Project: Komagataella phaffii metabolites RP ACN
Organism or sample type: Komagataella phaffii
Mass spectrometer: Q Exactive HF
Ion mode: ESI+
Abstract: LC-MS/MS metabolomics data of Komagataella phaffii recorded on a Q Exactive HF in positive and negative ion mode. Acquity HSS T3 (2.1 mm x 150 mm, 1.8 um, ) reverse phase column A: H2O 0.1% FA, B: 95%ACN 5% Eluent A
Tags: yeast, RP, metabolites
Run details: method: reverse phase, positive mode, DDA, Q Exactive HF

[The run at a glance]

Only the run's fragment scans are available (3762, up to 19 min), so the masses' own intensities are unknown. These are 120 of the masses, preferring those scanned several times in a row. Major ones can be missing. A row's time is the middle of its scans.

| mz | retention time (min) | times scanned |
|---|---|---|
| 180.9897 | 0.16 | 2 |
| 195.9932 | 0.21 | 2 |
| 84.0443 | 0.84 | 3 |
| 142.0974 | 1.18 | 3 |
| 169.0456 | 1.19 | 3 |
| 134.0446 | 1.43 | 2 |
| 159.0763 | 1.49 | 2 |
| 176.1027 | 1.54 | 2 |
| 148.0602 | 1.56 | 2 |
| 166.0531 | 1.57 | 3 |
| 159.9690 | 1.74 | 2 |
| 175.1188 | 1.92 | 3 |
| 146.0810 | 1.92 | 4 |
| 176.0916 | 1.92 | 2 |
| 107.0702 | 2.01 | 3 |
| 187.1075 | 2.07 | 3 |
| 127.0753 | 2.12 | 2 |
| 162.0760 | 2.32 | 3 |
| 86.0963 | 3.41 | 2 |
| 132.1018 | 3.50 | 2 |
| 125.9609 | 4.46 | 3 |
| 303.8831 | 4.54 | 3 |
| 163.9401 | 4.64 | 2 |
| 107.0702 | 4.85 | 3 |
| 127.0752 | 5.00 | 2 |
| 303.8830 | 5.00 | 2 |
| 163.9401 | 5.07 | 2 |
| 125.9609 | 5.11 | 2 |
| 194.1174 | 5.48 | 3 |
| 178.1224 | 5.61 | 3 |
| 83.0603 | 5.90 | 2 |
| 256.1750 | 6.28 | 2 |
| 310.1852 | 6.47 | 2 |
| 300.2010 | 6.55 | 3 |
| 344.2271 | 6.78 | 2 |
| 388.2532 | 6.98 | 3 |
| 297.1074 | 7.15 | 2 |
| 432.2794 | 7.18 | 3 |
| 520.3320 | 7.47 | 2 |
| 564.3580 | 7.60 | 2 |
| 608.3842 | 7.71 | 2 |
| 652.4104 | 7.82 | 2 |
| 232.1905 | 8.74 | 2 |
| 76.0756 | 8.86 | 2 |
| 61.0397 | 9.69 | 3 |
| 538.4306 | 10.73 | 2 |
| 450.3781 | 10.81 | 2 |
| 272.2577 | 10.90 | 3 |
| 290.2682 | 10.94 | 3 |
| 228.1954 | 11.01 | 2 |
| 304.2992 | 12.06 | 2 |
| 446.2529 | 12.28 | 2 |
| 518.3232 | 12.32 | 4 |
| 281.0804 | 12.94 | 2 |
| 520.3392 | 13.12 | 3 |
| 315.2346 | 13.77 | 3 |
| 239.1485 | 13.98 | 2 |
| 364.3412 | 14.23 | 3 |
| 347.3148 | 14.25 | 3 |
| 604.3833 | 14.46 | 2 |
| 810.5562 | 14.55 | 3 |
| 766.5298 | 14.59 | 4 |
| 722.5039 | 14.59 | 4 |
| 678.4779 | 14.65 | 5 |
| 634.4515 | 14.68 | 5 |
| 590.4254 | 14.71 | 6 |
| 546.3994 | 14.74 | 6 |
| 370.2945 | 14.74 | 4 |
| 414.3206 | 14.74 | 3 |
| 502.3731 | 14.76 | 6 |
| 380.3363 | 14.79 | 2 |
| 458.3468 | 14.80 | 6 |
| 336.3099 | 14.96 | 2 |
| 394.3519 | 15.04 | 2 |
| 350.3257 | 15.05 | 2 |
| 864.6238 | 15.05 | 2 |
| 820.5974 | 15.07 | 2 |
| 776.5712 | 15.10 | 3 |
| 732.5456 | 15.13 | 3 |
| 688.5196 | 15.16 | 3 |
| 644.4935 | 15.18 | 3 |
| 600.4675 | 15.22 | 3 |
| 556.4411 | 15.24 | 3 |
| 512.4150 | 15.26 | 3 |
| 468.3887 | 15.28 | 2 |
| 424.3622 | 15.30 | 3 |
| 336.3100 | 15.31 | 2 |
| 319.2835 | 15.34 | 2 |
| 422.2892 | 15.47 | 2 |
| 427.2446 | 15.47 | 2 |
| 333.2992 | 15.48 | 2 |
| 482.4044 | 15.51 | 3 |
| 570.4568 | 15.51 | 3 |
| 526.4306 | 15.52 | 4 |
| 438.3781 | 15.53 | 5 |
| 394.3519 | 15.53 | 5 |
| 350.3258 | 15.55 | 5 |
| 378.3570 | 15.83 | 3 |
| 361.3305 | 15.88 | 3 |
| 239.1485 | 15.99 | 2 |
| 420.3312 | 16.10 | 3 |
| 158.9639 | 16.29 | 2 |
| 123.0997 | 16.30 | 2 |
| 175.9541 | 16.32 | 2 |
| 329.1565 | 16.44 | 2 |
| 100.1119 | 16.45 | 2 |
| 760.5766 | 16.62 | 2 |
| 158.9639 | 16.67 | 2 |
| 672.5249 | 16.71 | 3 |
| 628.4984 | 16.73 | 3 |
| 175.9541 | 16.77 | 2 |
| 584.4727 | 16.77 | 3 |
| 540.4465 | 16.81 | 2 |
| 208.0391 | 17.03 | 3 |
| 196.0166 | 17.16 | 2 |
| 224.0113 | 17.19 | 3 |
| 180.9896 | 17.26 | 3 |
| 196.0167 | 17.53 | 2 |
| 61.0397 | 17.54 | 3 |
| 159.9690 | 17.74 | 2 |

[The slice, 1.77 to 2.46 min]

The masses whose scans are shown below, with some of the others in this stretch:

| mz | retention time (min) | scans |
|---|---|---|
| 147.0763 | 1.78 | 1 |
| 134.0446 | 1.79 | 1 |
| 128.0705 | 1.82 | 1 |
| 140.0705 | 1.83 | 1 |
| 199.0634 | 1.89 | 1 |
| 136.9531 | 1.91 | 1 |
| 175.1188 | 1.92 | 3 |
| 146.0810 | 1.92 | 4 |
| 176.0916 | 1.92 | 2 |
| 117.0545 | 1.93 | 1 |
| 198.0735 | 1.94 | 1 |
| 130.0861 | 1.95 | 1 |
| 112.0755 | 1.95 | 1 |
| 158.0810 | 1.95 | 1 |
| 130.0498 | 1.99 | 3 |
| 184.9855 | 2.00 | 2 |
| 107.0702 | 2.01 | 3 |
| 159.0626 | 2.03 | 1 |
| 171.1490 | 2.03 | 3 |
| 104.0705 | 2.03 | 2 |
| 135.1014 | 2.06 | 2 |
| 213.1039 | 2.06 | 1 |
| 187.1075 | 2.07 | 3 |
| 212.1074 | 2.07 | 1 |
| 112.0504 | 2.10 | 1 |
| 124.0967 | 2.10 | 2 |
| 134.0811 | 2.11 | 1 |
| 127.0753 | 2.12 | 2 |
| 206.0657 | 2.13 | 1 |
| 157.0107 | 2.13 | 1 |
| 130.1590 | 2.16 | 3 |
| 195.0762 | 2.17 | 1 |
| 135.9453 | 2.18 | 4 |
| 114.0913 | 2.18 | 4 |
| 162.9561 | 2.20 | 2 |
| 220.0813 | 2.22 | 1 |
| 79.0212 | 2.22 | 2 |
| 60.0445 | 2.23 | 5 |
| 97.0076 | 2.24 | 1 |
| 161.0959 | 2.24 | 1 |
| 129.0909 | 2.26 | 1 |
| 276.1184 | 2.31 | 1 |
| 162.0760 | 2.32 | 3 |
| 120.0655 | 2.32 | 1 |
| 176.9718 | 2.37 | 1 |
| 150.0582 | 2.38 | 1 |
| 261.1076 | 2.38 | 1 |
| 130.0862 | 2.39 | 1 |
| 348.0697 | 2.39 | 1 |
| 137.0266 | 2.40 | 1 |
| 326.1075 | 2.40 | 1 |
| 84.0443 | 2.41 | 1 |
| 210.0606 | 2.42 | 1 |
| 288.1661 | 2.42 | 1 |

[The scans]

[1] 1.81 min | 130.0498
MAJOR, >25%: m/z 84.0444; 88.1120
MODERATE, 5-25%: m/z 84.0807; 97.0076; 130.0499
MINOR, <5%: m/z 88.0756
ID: Ion formula C5H8NO3+; adduct and structure open. Estimated probability 0.99. Likely class: Carboxylic acids and derivatives.
Annotated peaks:
  130.0499 C5H8NO3+ precursor
  84.0444 C4H6NO+ (CH2O2 lost)

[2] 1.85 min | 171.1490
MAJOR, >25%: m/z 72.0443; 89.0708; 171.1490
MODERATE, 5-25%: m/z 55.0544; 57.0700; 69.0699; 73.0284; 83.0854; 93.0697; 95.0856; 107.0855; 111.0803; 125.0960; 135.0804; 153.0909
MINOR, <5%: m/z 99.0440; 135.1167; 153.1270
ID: C9H19N2O+; most likely C9H18N2O as [M+H]+. No structure assigned. This scan alone may not settle the call. Estimated probability 0.92.
Candidates for C9H18N2O [M+H]+, with the chance of each:
  3-Cyclohexyl-1,1-dimethylurea, CN(C)C(=O)NC1CCCCC1, p=0.20
  none of these, p=0.80
Annotated peaks:
  171.1490 C9H19N2O+ precursor
  125.0960 C8H13O+ (CH6N2 lost)
  111.0803 C7H11O+ (C2H8N2 lost)
  107.0855 C8H11+
  95.0856 C7H11+ (C2H8N2O lost)
  93.0697 C7H9+
  89.0708 C3H9N2O+ (C6H10 lost)
  83.0854 C6H11+ (C3H8N2O lost)
  72.0443 C3H6NO+ (C6H13N lost)
  69.0699 C5H9+ (C4H10N2O lost)
  57.0700 C4H9+ (C5H10N2O lost)
  55.0544 C4H7+ (C5H12N2O lost)

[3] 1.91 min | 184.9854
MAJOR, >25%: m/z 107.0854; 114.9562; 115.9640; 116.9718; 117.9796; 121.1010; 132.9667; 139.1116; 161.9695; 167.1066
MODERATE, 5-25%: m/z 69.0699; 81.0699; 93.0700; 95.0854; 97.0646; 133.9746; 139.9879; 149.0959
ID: Reads as inorganic or metal-containing ion. Estimated probability 0.80.

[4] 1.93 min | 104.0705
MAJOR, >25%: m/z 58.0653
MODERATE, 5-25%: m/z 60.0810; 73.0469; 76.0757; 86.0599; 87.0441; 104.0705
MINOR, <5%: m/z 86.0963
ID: C4H10NO2+; most likely C4H9NO2 as [M+H]+. No structure assigned. Estimated probability 0.73.
Annotated peaks:
  104.0705 C4H10NO2+ precursor
  87.0441 C4H7O2+ (NH3 lost)
  86.0599 C4H8NO+ (H2O lost)
  76.0757 C3H10NO+ (CO lost)
  60.0810 C3H10N+ (CO2 lost)
  58.0653 C3H8N+ (CH2O2 lost)

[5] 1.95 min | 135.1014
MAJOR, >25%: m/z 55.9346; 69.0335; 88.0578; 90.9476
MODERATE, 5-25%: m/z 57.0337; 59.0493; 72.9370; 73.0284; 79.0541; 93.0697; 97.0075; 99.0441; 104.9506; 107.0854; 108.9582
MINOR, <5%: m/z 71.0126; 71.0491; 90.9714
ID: Ion formula probably C6H15O3+. This spectrum alone may not be enough to confirm it. Much of the strong signal is not assigned to this ion.

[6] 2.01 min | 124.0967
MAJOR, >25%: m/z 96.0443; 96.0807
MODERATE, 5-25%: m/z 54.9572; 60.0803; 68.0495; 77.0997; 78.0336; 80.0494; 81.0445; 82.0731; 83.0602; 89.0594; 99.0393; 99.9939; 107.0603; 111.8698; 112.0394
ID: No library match. No formula scored well. Precursor loses H2O + NH3 to 89.0594. Small ions: 60.0803 C3H10N+.

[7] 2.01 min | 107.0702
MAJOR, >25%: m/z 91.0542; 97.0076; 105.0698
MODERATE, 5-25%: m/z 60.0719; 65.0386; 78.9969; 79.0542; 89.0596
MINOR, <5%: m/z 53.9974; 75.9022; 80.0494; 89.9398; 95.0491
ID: C4H11O3+; most likely C4H10O3 as [M+H]+. No structure assigned. Much of the strong signal is not assigned to this ion.

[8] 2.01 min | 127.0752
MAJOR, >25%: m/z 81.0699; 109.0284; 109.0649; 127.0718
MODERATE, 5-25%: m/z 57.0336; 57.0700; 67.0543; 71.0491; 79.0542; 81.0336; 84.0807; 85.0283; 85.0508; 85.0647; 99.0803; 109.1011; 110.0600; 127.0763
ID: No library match. No formula scored well. Precursor loses H2O to 109.0649, C2H2O to 85.0647, CH2O2 to 81.0699, C2H6O to 81.0336. Small ions: 109.0649 C7H9O+, 99.0803 C6H11O+, 85.0647 C5H9O+, 85.0283 C4H5O2+, 81.0699 C6H9+, 81.0336 C5H5O+, 79.0542 C6H7+, 71.0491 C4H7O+, 67.0543 C5H7+, 57.0700 C4H9+, 57.0336 C3H5O+.

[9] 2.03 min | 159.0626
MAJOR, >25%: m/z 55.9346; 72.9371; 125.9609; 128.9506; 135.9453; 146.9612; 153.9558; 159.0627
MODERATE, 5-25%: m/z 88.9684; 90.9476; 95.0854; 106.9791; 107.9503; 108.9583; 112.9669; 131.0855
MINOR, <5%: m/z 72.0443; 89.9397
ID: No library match. No formula scored well.

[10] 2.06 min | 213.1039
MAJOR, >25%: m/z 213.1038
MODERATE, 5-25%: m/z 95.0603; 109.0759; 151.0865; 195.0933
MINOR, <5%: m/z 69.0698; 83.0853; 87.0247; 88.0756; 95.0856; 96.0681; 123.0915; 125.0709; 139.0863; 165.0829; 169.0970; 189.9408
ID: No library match. No formula scored well. Precursor loses H2O to 195.0933. Small ions: 151.0865 C8H11N2O+, 139.0863 C7H11N2O+, 125.0709 C6H9N2O+, 123.0915 C7H11N2+, 109.0759 C6H9N2+, 95.0603 C5H7N2+, 88.0756 C4H10NO+.

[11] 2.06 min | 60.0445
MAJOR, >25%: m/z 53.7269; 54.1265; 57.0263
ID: Ion formula C2H6NO+; adduct and structure open. Possibly formed in the source. Much of the strong signal is not assigned to this ion.

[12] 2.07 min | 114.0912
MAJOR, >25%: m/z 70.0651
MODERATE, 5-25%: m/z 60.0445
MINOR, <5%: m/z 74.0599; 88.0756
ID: C6H12NO+; most likely C6H11NO as [M+H]+. No structure assigned. Estimated probability 0.79.
Candidates for C6H11NO [M+H]+, with the chance of each:
  2,4,5-trimethyl-2,5-dihydro-1,3-oxazole, CC1=NC(C)OC1C, p=0.20
  none of these, p=0.80
Annotated peaks:
  88.0756 C4H10NO+ (C2H2 lost)
  70.0651 C4H8N+ (C2H4O lost)
  60.0445 C2H6NO+ (C4H6 lost)

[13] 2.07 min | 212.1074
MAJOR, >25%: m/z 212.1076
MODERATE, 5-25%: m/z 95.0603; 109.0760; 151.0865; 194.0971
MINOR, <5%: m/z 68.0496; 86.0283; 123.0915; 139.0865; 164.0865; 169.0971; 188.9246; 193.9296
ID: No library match. No formula scored well. Precursor loses H2O to 194.0971.

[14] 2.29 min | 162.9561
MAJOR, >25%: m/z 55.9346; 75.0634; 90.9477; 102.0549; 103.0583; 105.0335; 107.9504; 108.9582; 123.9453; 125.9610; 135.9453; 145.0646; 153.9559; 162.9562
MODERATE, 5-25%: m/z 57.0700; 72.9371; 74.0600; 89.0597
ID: Reads as inorganic or metal-containing ion. Estimated probability 0.80.

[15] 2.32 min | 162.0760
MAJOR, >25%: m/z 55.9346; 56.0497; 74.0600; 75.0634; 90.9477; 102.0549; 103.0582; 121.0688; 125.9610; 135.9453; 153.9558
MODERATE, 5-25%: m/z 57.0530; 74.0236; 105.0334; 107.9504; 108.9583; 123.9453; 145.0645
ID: C6H12NO4+; most likely C6H11NO4 as [M+H]+. No structure assigned. Much of the strong signal is not assigned to this ion.

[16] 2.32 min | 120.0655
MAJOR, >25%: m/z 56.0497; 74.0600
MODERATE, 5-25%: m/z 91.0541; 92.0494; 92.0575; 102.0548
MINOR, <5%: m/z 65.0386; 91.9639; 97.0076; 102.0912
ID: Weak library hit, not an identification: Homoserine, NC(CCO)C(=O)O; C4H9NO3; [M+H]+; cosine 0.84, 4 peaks. Ranked ion formulas (unconfirmed): C4H10NO3+ 0.96. The first would be C4H9NO3 as [M+H]+. Under C4H10NO3+: assigned ions: 102.0548 C4H8NO2+, 74.0600 C3H8NO+, 56.0497 C3H6N+. Precursor loses CH2O2 to 74.0600, CH2O2 + H2O to 56.0497.

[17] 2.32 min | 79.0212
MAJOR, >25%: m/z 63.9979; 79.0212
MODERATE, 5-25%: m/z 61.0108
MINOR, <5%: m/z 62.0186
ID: [M+H]+ of C2H6OS, probably Dimethyl sulfoxide, C[S+](C)[O-]. Estimated probability 0.78.
Candidates for C2H6OS [M+H]+, with the chance of each:
  Dimethyl sulfoxide, C[S+](C)[O-], p=0.78
  none of these, p=0.22
Annotated peaks:
  79.0212 C2H7OS+ precursor
  61.0108 C2H5S+ (H2O lost)

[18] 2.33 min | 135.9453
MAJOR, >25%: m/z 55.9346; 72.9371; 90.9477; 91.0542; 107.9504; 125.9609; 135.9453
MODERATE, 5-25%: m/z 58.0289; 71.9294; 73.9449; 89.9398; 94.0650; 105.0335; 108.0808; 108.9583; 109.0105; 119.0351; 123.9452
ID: Reads as inorganic or metal-containing ion. Estimated probability 0.80.

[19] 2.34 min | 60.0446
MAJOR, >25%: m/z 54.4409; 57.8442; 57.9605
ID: Ion formula C2H6NO+; adduct and structure open. Possibly formed in the source. Much of the strong signal is not assigned to this ion.

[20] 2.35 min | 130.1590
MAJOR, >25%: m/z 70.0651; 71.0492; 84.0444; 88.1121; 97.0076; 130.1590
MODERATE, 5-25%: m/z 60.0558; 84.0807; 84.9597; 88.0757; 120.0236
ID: Ion formula C8H20N+; adduct and structure open.

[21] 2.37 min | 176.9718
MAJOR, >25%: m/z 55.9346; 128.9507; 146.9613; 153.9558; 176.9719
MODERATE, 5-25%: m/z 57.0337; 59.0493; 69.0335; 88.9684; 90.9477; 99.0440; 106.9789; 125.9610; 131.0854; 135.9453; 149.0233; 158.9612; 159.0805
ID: Reads as inorganic or metal-containing ion. Estimated probability 0.80.

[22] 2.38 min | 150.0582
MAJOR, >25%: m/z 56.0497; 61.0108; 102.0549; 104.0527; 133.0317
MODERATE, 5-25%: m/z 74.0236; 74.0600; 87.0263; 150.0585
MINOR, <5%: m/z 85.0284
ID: [M+H]+ of Methionine (C5H11NO2S); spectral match. CSCCC(N)C(=O)O. (Organic acids and derivatives > Carboxylic acids and derivatives).
Annotated peaks:
  150.0585 C5H12NO2S+ precursor
  133.0317 C5H9O2S+ (NH3 lost)
  104.0527 C4H10NS+ (CH2O2 lost)
  102.0549 C4H8NO2+ (CH4S lost)
  87.0263 C4H7S+ (CH5NO2 lost)
  85.0284 C4H5O2+
  74.0600 C3H8NO+ (C2H4OS lost)
  74.0236 C2H4NO2+ (C3H8S lost)
  61.0108 C2H5S+ (C3H7NO2 lost)
  56.0497 C3H6N+ (C2H6O2S lost)

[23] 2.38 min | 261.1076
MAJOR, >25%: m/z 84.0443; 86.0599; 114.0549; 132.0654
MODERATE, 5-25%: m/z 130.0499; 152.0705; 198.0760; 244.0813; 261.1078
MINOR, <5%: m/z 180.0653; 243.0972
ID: C10H17N2O6+; most likely C10H16N2O6 as [M+H]+. No structure assigned. Estimated probability 0.99. Likely class: Carboxylic acids and derivatives.
Candidates for C10H16N2O6 [M+H]+, with the chance of each:
  NC(CCC(=O)NCC(=O)CCC(=O)O)C(=O)O (in silico), p=0.09
  NC(CCC(=O)NC(CCC=O)C(=O)O)C(=O)O, p=0.06
  NC(CCC(=O)NC(C=O)CCC(=O)O)C(=O)O (in silico), p=0.03
  none of these, p=0.82
Annotated peaks:
  261.1078 C10H17N2O6+ precursor
  244.0813 C10H14NO6+ (NH3 lost)
  198.0760 C9H12NO4+ (CH5NO2 lost)
  180.0653 C9H10NO3+
  152.0705 C8H10NO2+ (C2H7NO4 lost)
  132.0654 C5H10NO3+ (C5H7NO3 lost)
  130.0499 C5H8NO3+ (C5H9NO3 lost)
  114.0549 C5H8NO2+ (C5H9NO4 lost)
  86.0599 C4H8NO+ (C6H9NO5 lost)
  84.0443 C4H6NO+ (C6H11NO5 lost)

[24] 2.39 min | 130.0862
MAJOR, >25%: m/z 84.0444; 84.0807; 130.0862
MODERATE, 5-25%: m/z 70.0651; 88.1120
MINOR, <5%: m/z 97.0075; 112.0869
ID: Tentatively Pipecolic acid, O=C(O)C1CCCCN1 (C6H11NO2, [M+H]+). Estimated probability 0.69. Likely class: Carboxylic acids and derivatives.
Candidates for C6H11NO2 [M+H]+, with the chance of each:
  Pipecolic acid, O=C(O)C1CCCCN1, p=0.69
  none of these, p=0.31
Annotated peaks:
  130.0862 C6H12NO2+ precursor
  84.0807 C5H10N+ (CH2O2 lost)
  84.0444 C4H6NO+ (C2H6O lost)
  70.0651 C4H8N+ (C2H4O2 lost)

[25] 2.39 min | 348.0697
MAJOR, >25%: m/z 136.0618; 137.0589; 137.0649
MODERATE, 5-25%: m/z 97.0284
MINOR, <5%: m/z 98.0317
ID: [M+H]+ of C10H14N5O7P; probably adenosine 5'-monophosphate, Nc1ncnc2c1ncn2C1OC(COP(=O)(O)O)C(O)C1O or a near isomer. Estimated probability 0.85. Likely class: Purine nucleotides.
Candidates for C10H14N5O7P [M+H]+, with the chance of each:
  adenosine 5'-monophosphate, Nc1ncnc2c1ncn2C1OC(COP(=O)(O)O)C(O)C1O, p=0.27
  2'-Adenylic acid, Nc1ncnc2c1ncn2C1OC(CO)C(O)C1OP(=O)(O)O, p=0.08
  3'-AMP, Nc1ncnc2c1ncn2C1OC(CO)C(OP(=O)(O)O)C1O, p=0.04
  Alpha-adenosine monophosphate, Nc1ncnc2ncn(C3OC(COP(=O)(O)O)C(O)C3O)c12, p=0.03
  7-(5-O-phosphono-ribofuranosyl)-7H-purin-2-amine, N=c1nc2ncn(C3OC(COP(=O)(O)O)C(O)C3O)c2c[nH]1, p=0.03
  none of these, p=0.55
Annotated peaks:
  136.0618 C5H6N5+
  97.0284 C5H5O2+

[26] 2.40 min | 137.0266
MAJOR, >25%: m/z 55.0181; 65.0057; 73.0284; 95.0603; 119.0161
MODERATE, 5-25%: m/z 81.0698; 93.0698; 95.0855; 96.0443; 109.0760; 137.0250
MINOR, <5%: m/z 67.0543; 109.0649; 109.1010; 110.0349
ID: [M+H]+ of C4H8O3S, probably 3-methylsulfinylpropanoic acid, C[S+]([O-])CCC(=O)O. Estimated probability 0.71. Likely class: Sulfoxides.
Candidates for C4H8O3S [M+H]+, with the chance of each:
  3-methylsulfinylpropanoic acid, C[S+]([O-])CCC(=O)O, p=0.71
  none of these, p=0.29
Annotated peaks:
  137.0250 C4H9O3S+ precursor
  119.0161 C4H7O2S+ (H2O lost)
  73.0284 C3H5O2+ (CH4OS lost)
  65.0057 CH5OS+ (C3H4O2 lost)
  55.0181 C3H3O+

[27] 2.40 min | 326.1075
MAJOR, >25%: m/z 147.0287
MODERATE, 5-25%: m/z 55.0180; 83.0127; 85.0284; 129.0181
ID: C11H20NO10+; most likely C11H16O10 as [M+NH4]+. No structure assigned. Estimated probability 0.96.
Annotated peaks:
  147.0287 C5H7O5+ (C6H13NO5 lost)
  129.0181 C5H5O4+ (C6H15NO6 lost)
  85.0284 C4H5O2+
  83.0127 C4H3O2+
  55.0180 C3H3O+

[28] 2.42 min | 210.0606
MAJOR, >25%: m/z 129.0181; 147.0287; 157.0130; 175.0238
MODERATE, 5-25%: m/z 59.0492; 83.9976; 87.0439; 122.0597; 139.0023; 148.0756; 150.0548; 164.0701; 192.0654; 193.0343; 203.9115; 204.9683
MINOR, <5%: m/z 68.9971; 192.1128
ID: Neutral formula C6H8O7 ([M+NH4]+); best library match Citric acid, SMILES O=C(O)CC(O)(CC(=O)O)C(=O)O. (Organic acids and derivatives > Carboxylic acids and derivatives).
Annotated peaks:
  193.0343 C6H9O7+ (NH3 lost)
  175.0238 C6H7O6+ (H2O + NH3 lost)
  157.0130 C6H5O5+ (2 H2O + NH3 lost)
  147.0287 C5H7O5+ (CH5NO2 lost)
  129.0181 C5H5O4+
  68.9971 C3HO2+

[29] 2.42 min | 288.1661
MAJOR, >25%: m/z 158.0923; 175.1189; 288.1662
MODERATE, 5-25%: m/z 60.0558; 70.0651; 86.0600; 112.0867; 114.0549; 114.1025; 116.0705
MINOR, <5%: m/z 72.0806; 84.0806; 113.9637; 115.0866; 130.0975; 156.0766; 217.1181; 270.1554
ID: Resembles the [M+H]+ spectrum of Valylarginine (CC(C)C(N)C(=O)NC(CCCN=C(N)N)C(=O)O, m/z 274.1874); the precursor differs by +O -H2. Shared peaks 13, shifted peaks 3. So [M+H]+ of C11H21N5O4. The scaffold is a hypothesis.
Annotated peaks:
  288.1662 C11H22N5O4+ precursor
  270.1554 C11H20N5O3+ (H2O lost)
  175.1189 C6H15N4O2+ (C5H7NO2 lost)
  158.0923 C6H12N3O2+ (C5H10N2O2 lost)
  156.0766 C6H10N3O2+ (C5H12N2O2 lost)
  130.0975 C5H12N3O+ (C6H10N2O3 lost)
  116.0705 C5H10NO2+ (C6H12N4O2 lost)
  115.0866 C5H11N2O+ (C6H11N3O3 lost)
  114.1025 C5H12N3+ (C6H10N2O4 lost)
  112.0867 C5H10N3+ (C6H12N2O4 lost)
  86.0600 C4H8NO+
  84.0806 C5H10N+
  72.0806 C4H10N+
  70.0651 C4H8N+

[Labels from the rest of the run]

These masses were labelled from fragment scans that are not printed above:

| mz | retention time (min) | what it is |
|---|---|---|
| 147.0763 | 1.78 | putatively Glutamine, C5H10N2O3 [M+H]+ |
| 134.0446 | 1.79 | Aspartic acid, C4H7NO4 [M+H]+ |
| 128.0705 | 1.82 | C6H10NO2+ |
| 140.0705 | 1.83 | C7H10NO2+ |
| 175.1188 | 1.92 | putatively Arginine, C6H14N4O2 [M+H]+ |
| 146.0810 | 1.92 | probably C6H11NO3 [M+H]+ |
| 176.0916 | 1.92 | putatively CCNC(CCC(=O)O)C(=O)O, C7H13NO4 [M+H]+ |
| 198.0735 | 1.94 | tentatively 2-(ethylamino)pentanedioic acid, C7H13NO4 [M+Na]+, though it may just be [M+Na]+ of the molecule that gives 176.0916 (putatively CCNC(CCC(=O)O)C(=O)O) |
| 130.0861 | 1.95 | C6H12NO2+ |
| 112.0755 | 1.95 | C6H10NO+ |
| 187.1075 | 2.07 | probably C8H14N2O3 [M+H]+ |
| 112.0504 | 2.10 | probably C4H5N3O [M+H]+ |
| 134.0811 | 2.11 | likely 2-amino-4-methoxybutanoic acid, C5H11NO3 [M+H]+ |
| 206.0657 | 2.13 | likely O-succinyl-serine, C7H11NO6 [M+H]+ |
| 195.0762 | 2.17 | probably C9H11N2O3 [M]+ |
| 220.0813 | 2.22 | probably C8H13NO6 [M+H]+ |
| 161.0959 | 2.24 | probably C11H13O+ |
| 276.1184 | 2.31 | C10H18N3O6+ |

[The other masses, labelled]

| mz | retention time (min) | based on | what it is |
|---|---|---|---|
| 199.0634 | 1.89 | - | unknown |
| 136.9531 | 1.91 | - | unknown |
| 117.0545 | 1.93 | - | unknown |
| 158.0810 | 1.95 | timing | probably [M+H-H2O]+ of the molecule that gives 176.0916 (putatively CCNC(CCC(=O)O)C(=O)O) |
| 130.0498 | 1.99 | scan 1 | C5H8NO3+ |
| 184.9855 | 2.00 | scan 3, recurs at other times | probably an inorganic or metal-containing ion (perhaps background, or a peak's tail) |
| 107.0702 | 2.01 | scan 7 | probably C4H10O3 [M+H]+ (the spectrum may be mixed) |
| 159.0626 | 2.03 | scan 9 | unknown |
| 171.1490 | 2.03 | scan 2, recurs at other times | probably C9H18N2O [M+H]+ (perhaps background, or a peak's tail) |
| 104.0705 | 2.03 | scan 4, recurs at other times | probably C4H9NO2 [M+H]+ (perhaps background, or a peak's tail) |
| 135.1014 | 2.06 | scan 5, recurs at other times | tentatively C6H15O3+ (the spectrum may be mixed) (perhaps background, or a peak's tail) |
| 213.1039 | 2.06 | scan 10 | unknown |
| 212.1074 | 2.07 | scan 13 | unknown |
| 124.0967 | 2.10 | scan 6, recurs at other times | unknown (perhaps background, or a peak's tail) |
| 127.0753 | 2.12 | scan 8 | unknown |
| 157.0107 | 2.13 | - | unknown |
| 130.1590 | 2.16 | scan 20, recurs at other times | probably C8H20N+ (perhaps background, or a peak's tail) |
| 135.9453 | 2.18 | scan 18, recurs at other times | probably an inorganic or metal-containing ion (perhaps background, or a peak's tail) |
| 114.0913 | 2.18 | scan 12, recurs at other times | probably C6H11NO [M+H]+ (perhaps background, or a peak's tail) |
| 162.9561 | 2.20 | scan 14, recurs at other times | probably an inorganic or metal-containing ion (perhaps background, or a peak's tail) |
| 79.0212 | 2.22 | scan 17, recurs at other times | likely Dimethyl sulfoxide, C2H6OS [M+H]+, usually a lab contaminant (perhaps background, or a peak's tail) |
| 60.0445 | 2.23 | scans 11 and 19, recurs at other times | probably C2H6NO+ (the spectrum may be mixed) (perhaps background, or a peak's tail) |
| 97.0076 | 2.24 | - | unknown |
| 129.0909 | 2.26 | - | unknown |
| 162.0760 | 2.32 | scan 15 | probably C6H11NO4 [M+H]+ (the spectrum may be mixed) |
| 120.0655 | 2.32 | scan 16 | unknown |
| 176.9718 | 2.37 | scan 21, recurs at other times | probably an inorganic or metal-containing ion (perhaps background, or a peak's tail) |
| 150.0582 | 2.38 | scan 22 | putatively Methionine, C5H11NO2S [M+H]+ |
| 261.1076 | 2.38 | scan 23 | probably C10H16N2O6 [M+H]+ |
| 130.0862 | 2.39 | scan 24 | tentatively Pipecolic acid, C6H11NO2 [M+H]+ |
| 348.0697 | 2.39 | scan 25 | likely adenosine 5'-monophosphate or an isomer, C10H14N5O7P [M+H]+ |
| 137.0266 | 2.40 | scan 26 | likely 3-methylsulfinylpropanoic acid, C4H8O3S [M+H]+ |
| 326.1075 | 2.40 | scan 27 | probably C11H16O10 [M+NH4]+ |
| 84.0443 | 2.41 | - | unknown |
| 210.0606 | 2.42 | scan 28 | putatively Citric acid, C6H8O7 [M+NH4]+ |
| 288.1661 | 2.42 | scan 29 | probably C11H21N5O4 [M+H]+ |

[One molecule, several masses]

- At 1.92 min, 2 masses probably come from one molecule, putatively CCNC(CCC(=O)O)C(=O)O (C7H13NO4): 176.0916 [M+H]+ and 158.0810 [M+H-H2O]+.